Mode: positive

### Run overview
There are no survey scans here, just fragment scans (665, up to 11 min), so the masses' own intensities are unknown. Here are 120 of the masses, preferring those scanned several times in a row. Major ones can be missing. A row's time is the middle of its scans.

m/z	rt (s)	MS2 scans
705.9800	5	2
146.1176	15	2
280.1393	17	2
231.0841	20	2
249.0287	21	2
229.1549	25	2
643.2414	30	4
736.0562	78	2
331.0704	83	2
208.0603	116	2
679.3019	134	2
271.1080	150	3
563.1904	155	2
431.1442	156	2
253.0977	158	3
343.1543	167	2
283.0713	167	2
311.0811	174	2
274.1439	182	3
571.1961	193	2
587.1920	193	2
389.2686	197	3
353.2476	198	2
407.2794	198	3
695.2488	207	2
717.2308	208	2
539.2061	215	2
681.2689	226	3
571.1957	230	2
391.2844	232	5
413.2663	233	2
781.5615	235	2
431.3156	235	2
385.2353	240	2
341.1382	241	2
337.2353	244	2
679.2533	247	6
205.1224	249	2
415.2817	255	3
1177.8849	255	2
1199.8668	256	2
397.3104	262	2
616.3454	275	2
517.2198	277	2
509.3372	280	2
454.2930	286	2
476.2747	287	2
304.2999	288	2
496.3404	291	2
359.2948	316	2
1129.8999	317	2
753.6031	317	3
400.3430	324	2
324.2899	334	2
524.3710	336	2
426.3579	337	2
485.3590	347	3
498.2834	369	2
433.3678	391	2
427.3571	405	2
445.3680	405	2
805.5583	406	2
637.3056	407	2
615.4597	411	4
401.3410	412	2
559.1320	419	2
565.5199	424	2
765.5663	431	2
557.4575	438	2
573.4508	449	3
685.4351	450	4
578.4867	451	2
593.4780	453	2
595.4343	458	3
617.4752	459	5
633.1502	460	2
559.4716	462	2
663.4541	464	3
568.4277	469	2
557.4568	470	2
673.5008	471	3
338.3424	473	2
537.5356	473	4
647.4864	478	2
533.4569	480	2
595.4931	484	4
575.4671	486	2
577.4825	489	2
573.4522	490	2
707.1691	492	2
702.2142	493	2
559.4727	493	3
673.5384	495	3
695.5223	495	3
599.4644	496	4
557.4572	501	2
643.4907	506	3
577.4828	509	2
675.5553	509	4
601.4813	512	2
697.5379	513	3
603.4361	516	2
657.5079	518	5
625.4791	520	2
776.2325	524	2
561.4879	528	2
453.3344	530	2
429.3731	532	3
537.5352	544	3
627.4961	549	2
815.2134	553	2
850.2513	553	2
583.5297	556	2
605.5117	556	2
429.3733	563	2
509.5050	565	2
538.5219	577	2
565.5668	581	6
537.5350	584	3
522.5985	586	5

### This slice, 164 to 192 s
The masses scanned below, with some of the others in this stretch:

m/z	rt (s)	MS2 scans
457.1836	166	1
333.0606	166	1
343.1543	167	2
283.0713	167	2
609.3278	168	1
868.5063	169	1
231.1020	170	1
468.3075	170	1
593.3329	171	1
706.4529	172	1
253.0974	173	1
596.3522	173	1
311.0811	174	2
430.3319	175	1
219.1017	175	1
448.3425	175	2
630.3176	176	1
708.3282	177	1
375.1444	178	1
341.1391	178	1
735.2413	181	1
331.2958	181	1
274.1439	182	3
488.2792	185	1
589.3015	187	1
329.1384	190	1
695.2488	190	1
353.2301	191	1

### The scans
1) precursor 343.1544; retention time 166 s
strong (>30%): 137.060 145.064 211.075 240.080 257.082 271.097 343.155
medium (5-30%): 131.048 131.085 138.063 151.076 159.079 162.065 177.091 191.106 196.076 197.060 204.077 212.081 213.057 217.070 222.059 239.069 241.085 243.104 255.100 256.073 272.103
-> Composition C20H23O5+; not identified further.
Fragment ions: m/z 343.155 C20H23O5+ (precursor); m/z 271.097 C16H15O4+ loss of C4H8O; m/z 256.073 C15H12O4+•; m/z 241.085 C15H13O3+; m/z 211.075 C14H11O2+; m/z 197.060 C13H9O2+; m/z 191.106 C12H15O2+; m/z 177.091 C11H13O2+; m/z 151.076 C9H11O2+; m/z 137.060 C8H9O2+; m/z 131.085 C10H11+

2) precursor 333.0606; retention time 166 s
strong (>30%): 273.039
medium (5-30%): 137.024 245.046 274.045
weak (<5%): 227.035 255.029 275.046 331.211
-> C16H13O8+; most likely C16H12O8 as [M+H]+. No structure assigned.
Chance of each structure for C16H12O8 [M+H]+: COC(=O)C12Oc3cccc(O)c3C(=O)C1=C(O)OC=C(C)C2=O: 0.13; COC1(C(=O)c2ccc(O)c(O)c2)Oc2cc(O)cc(O)c2C1=O: 0.04; Xanthepinone, COC(=O)C1(O)C(=O)C(C)=COc2oc3cccc(O)c3c(=O)c21: 0.03; something else: 0.80
Fragment ions: m/z 273.039 C14H9O6+ loss of C2H4O2; m/z 137.024 C7H5O3+

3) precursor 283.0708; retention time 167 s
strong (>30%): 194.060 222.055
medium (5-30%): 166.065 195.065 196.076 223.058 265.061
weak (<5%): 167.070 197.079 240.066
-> [M+H]+ of C15H10N2O4; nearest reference O=C(O)c1ccccc1-n1c(=O)[nH]c(=O)c2ccccc21, or a close isomer.
Fragment ions: m/z 265.061 C15H9N2O3+ loss of H2O; m/z 240.066 C14H10NO3+ loss of HNCO; m/z 222.055 C14H8NO2+ loss of CH3NO2; m/z 196.076 C13H10NO+ loss of C2HNO3; m/z 194.060 C13H8NO+ loss of C2H3NO3; m/z 166.065 C12H8N+

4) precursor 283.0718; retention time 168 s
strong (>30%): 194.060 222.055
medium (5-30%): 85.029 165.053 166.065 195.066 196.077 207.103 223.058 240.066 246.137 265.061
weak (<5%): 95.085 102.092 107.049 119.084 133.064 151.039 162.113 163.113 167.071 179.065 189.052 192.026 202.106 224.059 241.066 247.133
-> Likely 2-(2,4-dioxoquinazolin-1-yl)benzoic acid, O=C(O)c1ccccc1-n1c(=O)[nH]c(=O)c2ccccc21 (C15H10N2O4, [M+H]+). Class: Diazanaphthalenes.
Chance of each structure for C15H10N2O4 [M+H]+: 2-(2,4-dioxoquinazolin-1-yl)benzoic acid, O=C(O)c1ccccc1-n1c(=O)[nH]c(=O)c2ccccc21: 0.83; something else: 0.17
Fragment ions: m/z 265.061 C15H9N2O3+ loss of H2O; m/z 240.066 C14H10NO3+ loss of HNCO; m/z 222.055 C14H8NO2+ loss of CH3NO2; m/z 196.077 C13H10NO+ loss of C2HNO3; m/z 194.060 C13H8NO+ loss of C2H3NO3; m/z 166.065 C12H8N+; m/z 85.029 C4H5O2+

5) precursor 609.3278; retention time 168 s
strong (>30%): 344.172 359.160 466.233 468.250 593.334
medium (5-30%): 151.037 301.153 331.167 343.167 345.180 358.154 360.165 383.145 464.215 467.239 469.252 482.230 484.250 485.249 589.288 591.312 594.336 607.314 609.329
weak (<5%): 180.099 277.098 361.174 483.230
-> C33H45N4O7+; most likely C33H44N4O7 as [M+H]+. No structure assigned. Class: Tetrapyrroles and derivatives.
Chance of each structure for C33H44N4O7 [M+H]+: C=CC1=C(C)C(Cc2[nH]c(Cc3[nH]c(CC4NC(=O)C(C)C4CCO)c(C)c3CCC(=O)O)c(CCC(=O)O)c2C)NC1=O: 0.15; C=CC1=C(C)C(C(O)C2NC(=Cc3[nH]c(CC4NC(=O)C(C)C4CC)c(C)c3CCC(=O)O)C(CCC(=O)O)=C2C)NC1=O (in silico): 0.03; something else: 0.82
Fragment ions: m/z 609.329 C33H45N4O7+ (precursor); m/z 484.250 C31H34NO4+; m/z 482.230 C26H32N3O6+; m/z 468.250 C26H34N3O5+; m/z 466.233 C26H32N3O5+; m/z 359.160 C19H23N2O5+; m/z 358.154 C22H20N3O2+; m/z 345.180 C19H25N2O4+; m/z 344.172 C19H24N2O4+•; m/z 343.167 C22H21N3O+•; m/z 301.153 C14H23NO6+•; m/z 277.098 C17H13N2O2+

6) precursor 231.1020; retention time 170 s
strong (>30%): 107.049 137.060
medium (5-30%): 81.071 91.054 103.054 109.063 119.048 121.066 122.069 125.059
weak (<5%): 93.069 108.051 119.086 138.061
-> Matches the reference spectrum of Dihydroresveratrol. Formula C14H14O3, ion [M+H]+, structure Oc1ccc(CCc2cc(O)cc(O)c2)cc1.
Fragment ions: m/z 137.060 C8H9O2+ (piece *CCc1cc(O)cc(O)c1); m/z 121.066 C8H9O+ (piece *CCc1ccc(O)cc1); m/z 107.049 C7H7O+ hydroxybenzyl; m/z 103.054 C8H7+; m/z 93.069 C7H9+; m/z 91.054 C7H7+ benzyl/tropylium

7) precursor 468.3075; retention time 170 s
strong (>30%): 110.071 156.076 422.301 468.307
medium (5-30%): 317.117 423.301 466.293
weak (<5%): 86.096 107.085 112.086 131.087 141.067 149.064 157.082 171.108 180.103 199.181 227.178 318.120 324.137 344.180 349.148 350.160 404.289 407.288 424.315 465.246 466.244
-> Composition C24H42N3O6+; not identified further. Class: Carboxylic acids and derivatives.
Fragment ions: m/z 468.307 C24H42N3O6+ (precursor); m/z 422.301 C23H40N3O4+ loss of CH2O2; m/z 199.181 C11H23N2O+; m/z 180.103 C10H14NO2+; m/z 156.076 C6H10N3O2+; m/z 112.086 C5H10N3+; m/z 110.071 C5H8N3+; m/z 107.085 C8H11+; m/z 86.096 C5H12N+

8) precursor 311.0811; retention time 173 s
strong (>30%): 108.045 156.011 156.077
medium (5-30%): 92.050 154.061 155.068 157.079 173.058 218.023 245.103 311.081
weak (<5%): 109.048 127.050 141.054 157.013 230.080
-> Composition C12H15N4O4S+; not identified further. Class: Benzene and substituted derivatives.
Fragment ions: m/z 311.081 C12H15N4O4S+ (precursor); m/z 245.103 C12H13N4O2+ loss of H2O2S; m/z 218.023 C6H8N3O4S+ loss of C6H7N; m/z 156.077 C6H10N3O2+; m/z 156.011 C6H6NO2S+; m/z 154.061 C6H8N3O2+; m/z 127.050 C5H7N2O2+; m/z 108.045 C6H6NO+; m/z 92.050 C6H6N+

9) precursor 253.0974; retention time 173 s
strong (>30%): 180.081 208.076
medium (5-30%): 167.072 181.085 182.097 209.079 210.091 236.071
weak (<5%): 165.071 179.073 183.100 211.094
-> Level 2: Oxcarbazepine | C15H12N2O2 | [M+H]+ | NC(=O)N1c2ccccc2CC(=O)c2ccccc21.
Fragment ions: m/z 236.071 C15H10NO2+ loss of NH3; m/z 210.091 C14H12NO+ loss of HNCO; m/z 208.076 C14H10NO+ loss of CH3NO; m/z 182.097 C13H12N+ loss of C2HNO2; m/z 180.081 C13H10N+ loss of C2H3NO2; m/z 165.071 C13H9+ loss of C2H4N2O2

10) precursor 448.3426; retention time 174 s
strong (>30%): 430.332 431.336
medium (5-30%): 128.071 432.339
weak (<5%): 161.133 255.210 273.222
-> Composition C27H46NO4+; not identified further. Class: Steroids and steroid derivatives.
Fragment ions: m/z 430.332 C27H44NO3+ loss of H2O; m/z 128.071 C6H10NO2+

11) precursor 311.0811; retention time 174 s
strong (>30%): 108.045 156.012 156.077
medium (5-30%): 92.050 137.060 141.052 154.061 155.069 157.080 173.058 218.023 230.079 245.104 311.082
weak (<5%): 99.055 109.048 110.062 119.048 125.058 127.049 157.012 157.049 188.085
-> Composition C12H15N4O4S+; not identified further. Class: Benzene and substituted derivatives.
Fragment ions: m/z 311.082 C12H15N4O4S+ (precursor); m/z 245.104 C12H13N4O2+ loss of H2O2S; m/z 218.023 C6H8N3O4S+ loss of C6H7N; m/z 156.077 C6H10N3O2+; m/z 156.012 C6H6NO2S+; m/z 154.061 C6H8N3O2+; m/z 137.060 C8H9O2+; m/z 108.045 C6H6NO+; m/z 92.050 C6H6N+

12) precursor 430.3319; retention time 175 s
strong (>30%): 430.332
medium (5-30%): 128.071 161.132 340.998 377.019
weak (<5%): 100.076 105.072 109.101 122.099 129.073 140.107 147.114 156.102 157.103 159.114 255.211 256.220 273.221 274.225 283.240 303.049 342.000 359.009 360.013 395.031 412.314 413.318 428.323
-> Composition C27H44NO3+; not identified further.
Fragment ions: m/z 430.332 C27H44NO3+ (precursor); m/z 273.221 C19H29O+; m/z 255.211 C19H27+; m/z 161.132 C12H17+; m/z 156.102 C8H14NO2+; m/z 140.107 C8H14NO+; m/z 128.071 C6H10NO2+; m/z 100.076 C5H10NO+

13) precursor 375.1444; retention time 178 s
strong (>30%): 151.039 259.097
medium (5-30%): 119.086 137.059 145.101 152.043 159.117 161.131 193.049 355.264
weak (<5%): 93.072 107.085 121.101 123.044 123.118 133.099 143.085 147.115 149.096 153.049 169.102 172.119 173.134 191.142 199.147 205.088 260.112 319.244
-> C20H23O7+; most likely C20H22O7 as [M+H]+. No structure assigned.
Fragment ions: m/z 259.097 C15H15O4+; m/z 193.049 C10H9O4+; m/z 169.102 C13H13+; m/z 159.117 C12H15+; m/z 151.039 C8H7O3+; m/z 145.101 C11H13+; m/z 137.059 C8H9O2+; m/z 123.044 C7H7O2+; m/z 119.086 C9H11+; m/z 107.085 C8H11+

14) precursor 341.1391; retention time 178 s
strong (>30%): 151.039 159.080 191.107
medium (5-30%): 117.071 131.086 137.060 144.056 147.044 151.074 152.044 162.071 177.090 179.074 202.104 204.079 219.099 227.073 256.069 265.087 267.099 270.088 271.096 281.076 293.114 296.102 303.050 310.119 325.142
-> Composition C20H21O5+; not identified further.
Chance of each structure for C20H22O6 [M+H-H2O]+: pinoresinol, COc1cc(C2OCC3C(c4ccc(O)c(OC)c4)OCC23)ccc1O: 0.13; something else: 0.87
Fragment ions: m/z 310.119 C19H18O4+•; m/z 271.096 C16H15O4+ loss of C4H6O; m/z 270.088 C16H14O4+•; m/z 204.079 C12H12O3+•; m/z 191.107 C12H15O2+; m/z 177.090 C11H13O2+; m/z 159.080 C11H11O+; m/z 151.074 C9H11O2+; m/z 151.039 C8H7O3+; m/z 147.044 C9H7O2+; m/z 137.060 C8H9O2+; m/z 131.086 C10H11+

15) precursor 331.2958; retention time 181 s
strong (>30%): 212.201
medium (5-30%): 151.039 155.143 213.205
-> Tentatively CCCCCCCCCC(=O)NCCC[N+](C)(C)CC(O)CO (C18H39N2O3, [M]+). Class: Fatty Acyls.
Chance of each structure for C18H39N2O3 [M]+: CCCCCCCCCC(=O)NCCC[N+](C)(C)CC(O)CO: 0.50; something else: 0.50
Fragment ions: m/z 212.201 C13H26NO+; m/z 155.143 C10H19O+

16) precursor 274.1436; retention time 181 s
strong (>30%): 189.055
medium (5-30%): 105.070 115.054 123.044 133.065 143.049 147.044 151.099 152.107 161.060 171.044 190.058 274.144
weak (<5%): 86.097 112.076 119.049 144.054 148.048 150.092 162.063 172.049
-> Tentatively O=C(C=CC=Cc1ccc(O)c(O)c1)N1CCCCC1 (C16H19NO3, [M+H]+).
Chance of each structure for C16H19NO3 [M+H]+: O=C(C=CC=Cc1ccc(O)c(O)c1)N1CCCCC1: 0.65; O=C(C=CC=Cc1cccc(O)c1O)N1CCCCC1 (in silico): 0.03; something else: 0.32
Fragment ions: m/z 274.144 C16H20NO3+ (precursor); m/z 189.055 C11H9O3+ loss of C5H11N; m/z 171.044 C11H7O2+; m/z 161.060 C10H9O2+; m/z 152.107 C9H14NO+; m/z 147.044 C9H7O2+; m/z 143.049 C10H7O+; m/z 133.065 C9H9O+; m/z 123.044 C7H7O2+; m/z 115.054 C9H7+; m/z 105.070 C8H9+

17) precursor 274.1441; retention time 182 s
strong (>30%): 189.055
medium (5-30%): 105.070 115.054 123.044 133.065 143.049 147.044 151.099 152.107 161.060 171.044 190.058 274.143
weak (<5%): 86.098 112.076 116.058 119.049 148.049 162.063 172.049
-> Composition C16H20NO3+; not identified further.
Fragment ions: m/z 274.143 C16H20NO3+ (precursor); m/z 189.055 C11H9O3+ loss of C5H11N; m/z 171.044 C11H7O2+; m/z 161.060 C10H9O2+; m/z 152.107 C9H14NO+; m/z 147.044 C9H7O2+; m/z 143.049 C10H7O+; m/z 133.065 C9H9O+; m/z 123.044 C7H7O2+; m/z 115.054 C9H7+; m/z 105.070 C8H9+

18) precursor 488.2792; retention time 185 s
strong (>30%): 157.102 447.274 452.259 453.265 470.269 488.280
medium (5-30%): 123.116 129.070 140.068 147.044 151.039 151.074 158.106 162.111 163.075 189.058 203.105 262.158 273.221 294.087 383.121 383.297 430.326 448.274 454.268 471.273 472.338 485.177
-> Precursor loses H2O to 470.269, 2 H2O to 452.259. Low-mass fragments fit 157.102 C12H13+, 129.070 C10H9+. Formula candidates: C23H42N3O6S+ 0.35. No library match.

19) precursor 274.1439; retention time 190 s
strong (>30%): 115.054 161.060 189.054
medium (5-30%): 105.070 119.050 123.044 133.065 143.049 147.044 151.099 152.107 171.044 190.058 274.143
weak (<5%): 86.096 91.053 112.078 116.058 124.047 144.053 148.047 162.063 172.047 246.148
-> Tentatively O=C(C=CC=Cc1ccc(O)c(O)c1)N1CCCCC1 (C16H19NO3, [M+H]+).
Chance of each structure for C16H19NO3 [M+H]+: O=C(C=CC=Cc1ccc(O)c(O)c1)N1CCCCC1: 0.65; O=C(C=CC=Cc1cccc(O)c1O)N1CCCCC1 (in silico): 0.03; something else: 0.32
Fragment ions: m/z 274.143 C16H20NO3+ (precursor); m/z 189.054 C11H9O3+ loss of C5H11N; m/z 171.044 C11H7O2+; m/z 161.060 C10H9O2+; m/z 152.107 C9H14NO+; m/z 151.099 C9H13NO+•; m/z 147.044 C9H7O2+; m/z 143.049 C10H7O+; m/z 133.065 C9H9O+; m/z 123.044 C7H7O2+; m/z 119.050 C8H7O+; m/z 115.054 C9H7+; m/z 105.070 C8H9+

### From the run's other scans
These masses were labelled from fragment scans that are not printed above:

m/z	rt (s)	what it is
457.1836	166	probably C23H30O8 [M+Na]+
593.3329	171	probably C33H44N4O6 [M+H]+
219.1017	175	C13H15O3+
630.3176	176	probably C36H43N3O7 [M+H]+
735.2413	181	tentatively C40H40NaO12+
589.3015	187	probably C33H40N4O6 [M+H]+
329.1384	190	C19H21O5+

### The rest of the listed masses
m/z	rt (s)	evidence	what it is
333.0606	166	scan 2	probably C16H12O8 [M+H]+
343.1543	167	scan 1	C20H23O5+
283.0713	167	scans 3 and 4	likely 2-(2,4-dioxoquinazolin-1-yl)benzoic acid, C15H10N2O4 [M+H]+
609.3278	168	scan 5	probably C33H44N4O7 [M+H]+
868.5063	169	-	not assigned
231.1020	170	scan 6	putatively Dihydroresveratrol, C14H14O3 [M+H]+
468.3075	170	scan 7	C24H42N3O6+
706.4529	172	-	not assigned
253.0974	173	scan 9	putatively Oxcarbazepine, C15H12N2O2 [M+H]+
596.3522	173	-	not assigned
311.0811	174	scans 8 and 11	C12H15N4O4S+
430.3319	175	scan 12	C27H44NO3+
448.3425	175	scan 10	C27H46NO4+
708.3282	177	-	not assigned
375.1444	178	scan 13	probably C20H22O7 [M+H]+
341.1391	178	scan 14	C20H21O5+
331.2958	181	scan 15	tentatively CCCCCCCCCC(=O)NCCC[N+](C)(C)CC(O)CO, C18H39N2O3 [M]+, usually a lab contaminant
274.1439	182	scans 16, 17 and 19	tentatively O=C(C=CC=Cc1ccc(O)c(O)c1)N1CCCCC1, C16H19NO3 [M+H]+
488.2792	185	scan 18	not assigned
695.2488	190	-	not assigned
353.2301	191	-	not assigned